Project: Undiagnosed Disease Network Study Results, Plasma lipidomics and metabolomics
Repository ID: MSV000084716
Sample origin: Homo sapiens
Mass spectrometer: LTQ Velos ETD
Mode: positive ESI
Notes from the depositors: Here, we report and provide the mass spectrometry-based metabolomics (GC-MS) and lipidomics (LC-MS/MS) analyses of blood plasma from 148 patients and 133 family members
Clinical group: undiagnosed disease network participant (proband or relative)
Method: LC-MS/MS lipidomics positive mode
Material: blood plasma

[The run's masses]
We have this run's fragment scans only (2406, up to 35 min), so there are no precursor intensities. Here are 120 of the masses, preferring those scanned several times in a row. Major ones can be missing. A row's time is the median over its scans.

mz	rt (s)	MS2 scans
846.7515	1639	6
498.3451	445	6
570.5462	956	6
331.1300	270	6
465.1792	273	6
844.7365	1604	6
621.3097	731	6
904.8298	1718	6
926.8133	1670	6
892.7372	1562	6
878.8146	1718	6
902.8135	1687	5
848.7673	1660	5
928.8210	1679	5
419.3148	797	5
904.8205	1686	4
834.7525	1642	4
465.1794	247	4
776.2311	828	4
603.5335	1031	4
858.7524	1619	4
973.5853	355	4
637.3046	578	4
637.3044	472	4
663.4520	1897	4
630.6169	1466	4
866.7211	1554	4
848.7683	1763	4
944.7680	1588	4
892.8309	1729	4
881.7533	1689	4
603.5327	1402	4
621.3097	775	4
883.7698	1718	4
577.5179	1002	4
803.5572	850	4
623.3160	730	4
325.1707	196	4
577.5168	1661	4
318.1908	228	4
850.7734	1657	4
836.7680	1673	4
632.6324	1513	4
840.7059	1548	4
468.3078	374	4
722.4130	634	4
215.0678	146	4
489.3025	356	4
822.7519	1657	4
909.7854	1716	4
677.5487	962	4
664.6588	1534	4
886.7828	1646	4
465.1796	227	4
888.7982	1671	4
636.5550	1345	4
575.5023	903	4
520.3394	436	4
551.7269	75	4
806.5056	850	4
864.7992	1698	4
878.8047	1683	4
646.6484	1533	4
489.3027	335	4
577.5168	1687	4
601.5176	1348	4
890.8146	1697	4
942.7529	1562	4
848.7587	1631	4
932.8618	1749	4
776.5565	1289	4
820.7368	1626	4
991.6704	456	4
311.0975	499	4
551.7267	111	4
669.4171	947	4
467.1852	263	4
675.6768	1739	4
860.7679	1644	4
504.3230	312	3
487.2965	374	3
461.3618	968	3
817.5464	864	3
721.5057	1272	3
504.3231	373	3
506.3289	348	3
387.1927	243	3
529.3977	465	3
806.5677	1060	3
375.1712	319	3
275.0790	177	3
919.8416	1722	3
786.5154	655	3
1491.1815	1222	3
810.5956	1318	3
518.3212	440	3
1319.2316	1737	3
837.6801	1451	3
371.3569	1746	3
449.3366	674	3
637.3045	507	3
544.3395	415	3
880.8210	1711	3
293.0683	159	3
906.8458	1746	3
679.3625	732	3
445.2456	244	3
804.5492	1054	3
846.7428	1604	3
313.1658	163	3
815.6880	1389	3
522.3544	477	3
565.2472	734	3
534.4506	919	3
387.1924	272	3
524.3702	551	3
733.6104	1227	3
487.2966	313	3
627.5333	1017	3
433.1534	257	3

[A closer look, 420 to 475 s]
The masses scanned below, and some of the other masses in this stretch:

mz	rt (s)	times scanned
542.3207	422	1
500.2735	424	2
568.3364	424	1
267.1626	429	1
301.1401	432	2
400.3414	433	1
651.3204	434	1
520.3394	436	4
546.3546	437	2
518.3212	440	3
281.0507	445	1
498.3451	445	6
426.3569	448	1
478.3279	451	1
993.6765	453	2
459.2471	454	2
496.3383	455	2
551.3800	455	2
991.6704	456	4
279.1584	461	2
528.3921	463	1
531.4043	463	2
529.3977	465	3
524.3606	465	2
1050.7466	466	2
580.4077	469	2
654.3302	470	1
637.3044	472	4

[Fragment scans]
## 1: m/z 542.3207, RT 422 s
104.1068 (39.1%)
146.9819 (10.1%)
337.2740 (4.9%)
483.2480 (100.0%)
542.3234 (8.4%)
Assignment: C26H50NNaO7P+; most likely C26H50NO7P as [M+Na]+. No structure assigned. Confidence 0.97. Class: Glycerophospholipids.
Assigned peaks:
  542.3234 precursor
  483.2480 C23H41NaO7P+ (C3H9N lost)
  337.2740 C21H37O3+
  146.9819 C2H5NaO4P+
  104.1068 C5H14NO+

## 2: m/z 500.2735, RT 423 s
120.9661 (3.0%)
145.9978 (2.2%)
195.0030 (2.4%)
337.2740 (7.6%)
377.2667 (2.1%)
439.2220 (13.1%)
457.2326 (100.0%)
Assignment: Tentatively the lipid LPE 18:2 (C23H44NO7P, [M+Na]+). Confidence 0.53.
Assigned peaks:
  457.2326 C21H39NaO7P+ (C2H5N lost)
  439.2220 C21H37NaO6P+ (C2H7NO lost)
  337.2740 C21H37O3+ (C2H7NNaO4P lost)

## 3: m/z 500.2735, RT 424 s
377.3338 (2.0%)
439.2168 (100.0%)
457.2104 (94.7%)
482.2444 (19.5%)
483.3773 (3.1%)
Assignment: The ion is C23H44NNaO7P+. This scan alone may not settle the call. Much of the strong signal is not assigned to this ion.

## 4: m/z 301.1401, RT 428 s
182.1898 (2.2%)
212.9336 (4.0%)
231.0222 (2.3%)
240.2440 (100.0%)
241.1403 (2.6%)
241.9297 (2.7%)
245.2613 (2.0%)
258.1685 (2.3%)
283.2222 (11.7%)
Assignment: The ion is C16H22NaO4+. Another ion of the same compound would help confirm this.

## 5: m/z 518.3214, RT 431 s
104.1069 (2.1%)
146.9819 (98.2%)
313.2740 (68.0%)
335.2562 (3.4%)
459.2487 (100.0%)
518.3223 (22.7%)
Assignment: Tentatively the lipid LPC 16:0 (C24H50NO7P, [M+Na]+). Confidence 0.64.
Assigned peaks:
  518.3223 precursor
  459.2487 C21H41NaO7P+ (C3H9N lost)
  313.2740 C19H37O3+
  146.9819 C2H5NaO4P+

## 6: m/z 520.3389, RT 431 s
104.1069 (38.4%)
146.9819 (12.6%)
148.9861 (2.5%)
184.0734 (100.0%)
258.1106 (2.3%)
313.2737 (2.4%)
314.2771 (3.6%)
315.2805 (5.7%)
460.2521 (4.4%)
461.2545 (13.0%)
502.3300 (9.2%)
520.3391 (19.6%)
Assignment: Tentatively the lipid LPC 18:2 (C26H50NO7P, [M+H]+). Confidence 0.60.
Assigned peaks:
  520.3391 precursor
  502.3300 C26H49NO6P+ (H2O lost)
  184.0734 C5H15NO4P+
  104.1069 C5H14NO+

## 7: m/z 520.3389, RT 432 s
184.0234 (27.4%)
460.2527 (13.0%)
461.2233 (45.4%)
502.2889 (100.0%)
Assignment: The ion is C26H51NO7P+. This scan alone may not settle the call. Much of the strong signal is not assigned to this ion.

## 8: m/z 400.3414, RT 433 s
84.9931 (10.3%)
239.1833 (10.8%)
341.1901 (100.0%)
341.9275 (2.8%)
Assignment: Best ion formula, uncertain: C23H46NO4+. Much of the strong signal is not assigned to this ion.

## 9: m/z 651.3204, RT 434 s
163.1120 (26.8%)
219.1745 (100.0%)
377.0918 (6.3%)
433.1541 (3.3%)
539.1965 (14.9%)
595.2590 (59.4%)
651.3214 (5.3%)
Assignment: Candidate ion formulas, none certain: C30H51O15+, score 0.85. If right, neutral C30H50O15, [M+H]+. If C30H51O15+: assigned ions: 595.2590 C26H43O15+, 539.1965 C22H35O15+, 377.0918 C11H21O14+, 219.1745 C15H23O+, 163.1120 C11H15O+. Neutral losses: C4H8 to 595.2590.

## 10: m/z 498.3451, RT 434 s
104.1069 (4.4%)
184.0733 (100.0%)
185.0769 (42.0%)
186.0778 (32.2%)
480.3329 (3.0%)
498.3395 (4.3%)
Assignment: The ion is C24H51NO7P+. What was isolated is the M+2 isotope of that ion. Confidence 0.90.

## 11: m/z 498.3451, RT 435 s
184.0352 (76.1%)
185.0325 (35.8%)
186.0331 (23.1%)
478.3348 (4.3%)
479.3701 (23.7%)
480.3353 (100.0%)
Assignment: Best ion formula, uncertain: C24H51NO7P+. What was isolated is the M+2 isotope of that ion.

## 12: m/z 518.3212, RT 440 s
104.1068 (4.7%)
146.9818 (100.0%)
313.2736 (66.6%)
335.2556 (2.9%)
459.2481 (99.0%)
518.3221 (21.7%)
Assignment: Tentatively the lipid LPC 16:0 (C24H50NO7P, [M+Na]+). Confidence 0.64.
Assigned peaks:
  518.3221 precursor
  459.2481 C21H41NaO7P+ (C3H9N lost)
  313.2736 C19H37O3+
  146.9818 C2H5NaO4P+
  104.1068 C5H14NO+

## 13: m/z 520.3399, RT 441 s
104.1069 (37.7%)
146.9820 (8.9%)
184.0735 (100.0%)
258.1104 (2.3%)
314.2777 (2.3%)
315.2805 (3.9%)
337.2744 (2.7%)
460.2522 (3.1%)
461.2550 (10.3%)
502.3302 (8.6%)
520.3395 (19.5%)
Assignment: Tentatively the lipid LPC 18:2 (C26H50NO7P, [M+H]+). Confidence 0.60.
Assigned peaks:
  520.3395 precursor
  502.3302 C26H49NO6P+ (H2O lost)
  184.0735 C5H15NO4P+
  104.1069 C5H14NO+

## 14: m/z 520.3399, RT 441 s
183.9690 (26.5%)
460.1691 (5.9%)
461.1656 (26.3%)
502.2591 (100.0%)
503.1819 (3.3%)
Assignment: The ion is C26H51NO7P+. This scan alone may not settle the call. Much of the strong signal is not assigned to this ion.

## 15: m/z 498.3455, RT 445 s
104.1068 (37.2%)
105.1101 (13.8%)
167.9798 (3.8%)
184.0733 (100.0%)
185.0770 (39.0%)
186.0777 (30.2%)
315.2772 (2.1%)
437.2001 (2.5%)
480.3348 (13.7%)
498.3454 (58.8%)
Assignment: Best ion formula, uncertain: C24H51NO7P+. What was isolated is the M+2 isotope of that ion. Confidence 0.83.

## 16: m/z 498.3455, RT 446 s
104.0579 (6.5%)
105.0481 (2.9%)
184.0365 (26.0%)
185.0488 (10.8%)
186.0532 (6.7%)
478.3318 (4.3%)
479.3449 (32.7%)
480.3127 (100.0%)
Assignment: Best ion formula, uncertain: C24H51NO7P+. What was isolated is the M+2 isotope of that ion.

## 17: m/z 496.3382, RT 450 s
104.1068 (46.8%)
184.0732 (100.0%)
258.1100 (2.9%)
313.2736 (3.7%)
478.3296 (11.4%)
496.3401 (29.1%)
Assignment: Level 3: LPC 16:0 | C24H50NO7P | [M+H]+.
Assigned peaks:
  496.3401 precursor
  478.3296 C24H49NO6P+ (H2O lost)
  184.0732 C5H15NO4P+
  104.1068 C5H14NO+

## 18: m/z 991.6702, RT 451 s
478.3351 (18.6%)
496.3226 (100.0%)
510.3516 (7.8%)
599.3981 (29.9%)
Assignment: Appears at about the same time as scan 17, and together they fit one molecule, C24H50NO7P, as [M+H]+ there and [2M+H]+ here. The ion is then C48H101N2O14P2+.

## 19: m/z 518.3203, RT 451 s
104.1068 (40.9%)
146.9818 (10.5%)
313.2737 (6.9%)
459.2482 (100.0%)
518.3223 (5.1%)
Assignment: Likely the lipid LPC 16:0 (C24H50NO7P, [M+Na]+). Confidence 0.73.
Assigned peaks:
  518.3223 precursor
  459.2482 C21H41NaO7P+ (C3H9N lost)
  313.2737 C19H37O3+
  146.9818 C2H5NaO4P+
  104.1068 C5H14NO+

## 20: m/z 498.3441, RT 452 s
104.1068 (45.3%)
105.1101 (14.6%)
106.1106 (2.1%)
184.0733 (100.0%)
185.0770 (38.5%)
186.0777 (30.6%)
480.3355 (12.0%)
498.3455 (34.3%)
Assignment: Best ion formula, uncertain: C24H51NO7P+. What was isolated is the M+2 isotope of that ion. Confidence 0.70.

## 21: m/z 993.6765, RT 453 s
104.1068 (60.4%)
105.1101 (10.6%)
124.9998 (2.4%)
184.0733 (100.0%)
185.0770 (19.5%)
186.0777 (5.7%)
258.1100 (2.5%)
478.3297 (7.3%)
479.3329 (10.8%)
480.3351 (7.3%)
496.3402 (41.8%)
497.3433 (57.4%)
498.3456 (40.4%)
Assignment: Best ion formula, uncertain: C48H101N2O14P2+. What was isolated is the M+2 isotope of that ion. Confidence 0.87.

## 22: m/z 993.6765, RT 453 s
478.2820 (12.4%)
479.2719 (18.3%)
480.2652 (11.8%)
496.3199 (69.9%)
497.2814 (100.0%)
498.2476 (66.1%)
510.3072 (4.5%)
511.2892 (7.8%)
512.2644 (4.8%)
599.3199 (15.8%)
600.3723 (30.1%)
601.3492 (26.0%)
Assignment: Best ion formula, uncertain: C48H101N2O14P2+. What was isolated is the M+2 isotope of that ion. Confidence 0.77.

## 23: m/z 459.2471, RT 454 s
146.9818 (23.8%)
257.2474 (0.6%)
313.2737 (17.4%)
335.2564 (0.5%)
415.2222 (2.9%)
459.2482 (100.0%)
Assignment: Tentatively C=COP(=O)(O)OCC(O)COC(=O)CCCCCCCCCCCCCCC or a related isomer (C21H41O7P, [M+Na]+). Confidence 0.51. Class: Glycerophospholipids.
Assigned peaks:
  459.2482 precursor
  415.2222 C19H37NaO6P+ (C2H4O lost)
  313.2737 C19H37O3+ (C2H4NaO4P lost)
  146.9818 C2H5NaO4P+
Candidates for C21H41O7P [M+Na]+, with the chance of each:
  C=COP(=O)(O)OCC(O)COC(=O)CCCCCCCCCCCCCCC (25%)
  CCCCCCCCCCCCCCCC(=O)OCC(O)COP1(=O)OCCO1 (in silico) (10%)
  none of these (65%)

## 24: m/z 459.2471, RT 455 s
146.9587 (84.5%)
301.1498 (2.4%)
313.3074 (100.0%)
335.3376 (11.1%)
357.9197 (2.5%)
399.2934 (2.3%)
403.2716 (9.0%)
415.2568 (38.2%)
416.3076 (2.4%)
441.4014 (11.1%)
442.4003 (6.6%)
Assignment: Best ion formula, uncertain: C21H41NaO7P+. This scan alone may not settle the call.

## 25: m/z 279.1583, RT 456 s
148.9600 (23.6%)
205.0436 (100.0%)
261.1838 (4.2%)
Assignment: Best ion formula, uncertain: C16H23O4+. This scan alone may not settle the call. Much of the strong signal is not assigned to this ion.

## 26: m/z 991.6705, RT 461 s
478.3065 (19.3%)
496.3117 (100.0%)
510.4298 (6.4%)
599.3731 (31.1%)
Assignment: Comes out with scan 17, and together they fit one molecule, C24H50NO7P, as [M+H]+ there and [2M+H]+ here. That would make the ion C48H101N2O14P2+.

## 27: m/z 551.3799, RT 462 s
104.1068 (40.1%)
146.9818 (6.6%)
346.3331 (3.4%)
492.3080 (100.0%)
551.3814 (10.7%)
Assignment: Neutral losses: C3H9N to 492.3080. Small ions: 104.1068 C5H14NO+.

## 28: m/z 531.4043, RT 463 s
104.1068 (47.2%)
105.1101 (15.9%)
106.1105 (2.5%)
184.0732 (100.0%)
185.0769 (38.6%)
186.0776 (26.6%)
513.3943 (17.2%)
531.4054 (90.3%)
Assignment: Neutral losses: H2O to 513.3943. Small ions: 104.1068 C5H14NO+.

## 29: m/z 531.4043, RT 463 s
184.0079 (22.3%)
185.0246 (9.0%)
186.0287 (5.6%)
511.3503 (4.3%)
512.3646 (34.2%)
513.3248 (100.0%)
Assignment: Best ion formula, uncertain: C33H55O5+. This scan alone may not settle the call. Much of the strong signal is not assigned to this ion.

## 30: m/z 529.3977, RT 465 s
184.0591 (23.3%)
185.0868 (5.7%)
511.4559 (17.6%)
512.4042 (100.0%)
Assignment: Best ion formula, uncertain: C32H53N2O4+. Much of the strong signal is not assigned to this ion.

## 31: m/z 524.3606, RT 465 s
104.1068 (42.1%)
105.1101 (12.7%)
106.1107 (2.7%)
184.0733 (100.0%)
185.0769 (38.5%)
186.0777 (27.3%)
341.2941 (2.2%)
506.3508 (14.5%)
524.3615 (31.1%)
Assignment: The ion is C26H53NO7P+. What was isolated is the M+2 isotope of that ion. Confidence 0.98.

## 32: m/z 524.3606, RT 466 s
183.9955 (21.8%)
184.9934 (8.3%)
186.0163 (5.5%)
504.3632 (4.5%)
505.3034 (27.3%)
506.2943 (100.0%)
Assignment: The ion is C26H53NO7P+. What was isolated is the M+2 isotope of that ion.

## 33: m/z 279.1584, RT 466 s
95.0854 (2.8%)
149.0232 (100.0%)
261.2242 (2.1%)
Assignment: Tentatively Dibutyl phthalate, CCCCOC(=O)c1ccccc1C(=O)OCCCC or a related isomer (C16H22O4, [M+H]+). Confidence 0.52.
Assigned peaks:
  149.0232 C8H5O3+ (C8H18O lost)

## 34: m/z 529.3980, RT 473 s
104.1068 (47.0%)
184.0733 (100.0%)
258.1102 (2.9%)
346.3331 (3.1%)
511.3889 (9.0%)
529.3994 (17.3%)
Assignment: Candidate ion formulas, none certain: C25H58N2O7P+, score 0.20. Small ions: 104.1068 C5H14NO+.

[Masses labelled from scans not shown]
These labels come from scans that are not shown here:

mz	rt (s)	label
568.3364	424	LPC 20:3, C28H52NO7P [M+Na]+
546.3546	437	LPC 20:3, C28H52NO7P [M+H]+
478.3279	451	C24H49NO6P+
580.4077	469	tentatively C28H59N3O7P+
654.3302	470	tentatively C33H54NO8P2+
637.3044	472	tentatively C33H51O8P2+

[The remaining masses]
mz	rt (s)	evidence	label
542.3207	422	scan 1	probably C26H50NO7P [M+Na]+
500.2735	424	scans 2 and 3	tentatively LPE 18:2, C23H44NO7P [M+Na]+
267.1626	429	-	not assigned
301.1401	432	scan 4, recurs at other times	probably C16H22NaO4+ (perhaps background, or a peak's tail)
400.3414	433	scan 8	tentatively C23H46NO4+ (the spectrum may be mixed)
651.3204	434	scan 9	not assigned
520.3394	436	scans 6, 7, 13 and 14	tentatively LPC 18:2, C26H50NO7P [M+H]+
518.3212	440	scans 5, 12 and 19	likely LPC 16:0, C24H50NO7P [M+Na]+
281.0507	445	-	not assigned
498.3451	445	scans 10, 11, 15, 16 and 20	perhaps an isotope peak of C24H51NO7P+
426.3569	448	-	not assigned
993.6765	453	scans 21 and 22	perhaps an isotope peak of C48H101N2O14P2+
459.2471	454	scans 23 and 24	tentatively C=COP(=O)(O)OCC(O)COC(=O)CCCCCCCCCCCCCCC or an isomer, C21H41O7P [M+Na]+
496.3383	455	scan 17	LPC 16:0, C24H50NO7P [M+H]+
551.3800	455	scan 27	not assigned
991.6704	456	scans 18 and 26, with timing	probably [2M+H]+ of the molecule that gives 496.3383 (LPC 16:0)
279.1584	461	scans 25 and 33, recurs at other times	tentatively Dibutyl phthalate or an isomer, C16H22O4 [M+H]+, usually a lab contaminant (perhaps background, or a peak's tail)
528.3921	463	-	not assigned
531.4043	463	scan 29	tentatively C33H55O5+ (the spectrum may be mixed)
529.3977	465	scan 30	tentatively C32H53N2O4+ (the spectrum may be mixed)
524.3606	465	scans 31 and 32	perhaps an isotope peak of C26H53NO7P+
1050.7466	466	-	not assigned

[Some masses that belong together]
- At 455 s, 2 masses probably come from one molecule, LPC 16:0 (C24H50NO7P): 496.3383 [M+H]+ and 991.6704 [2M+H]+.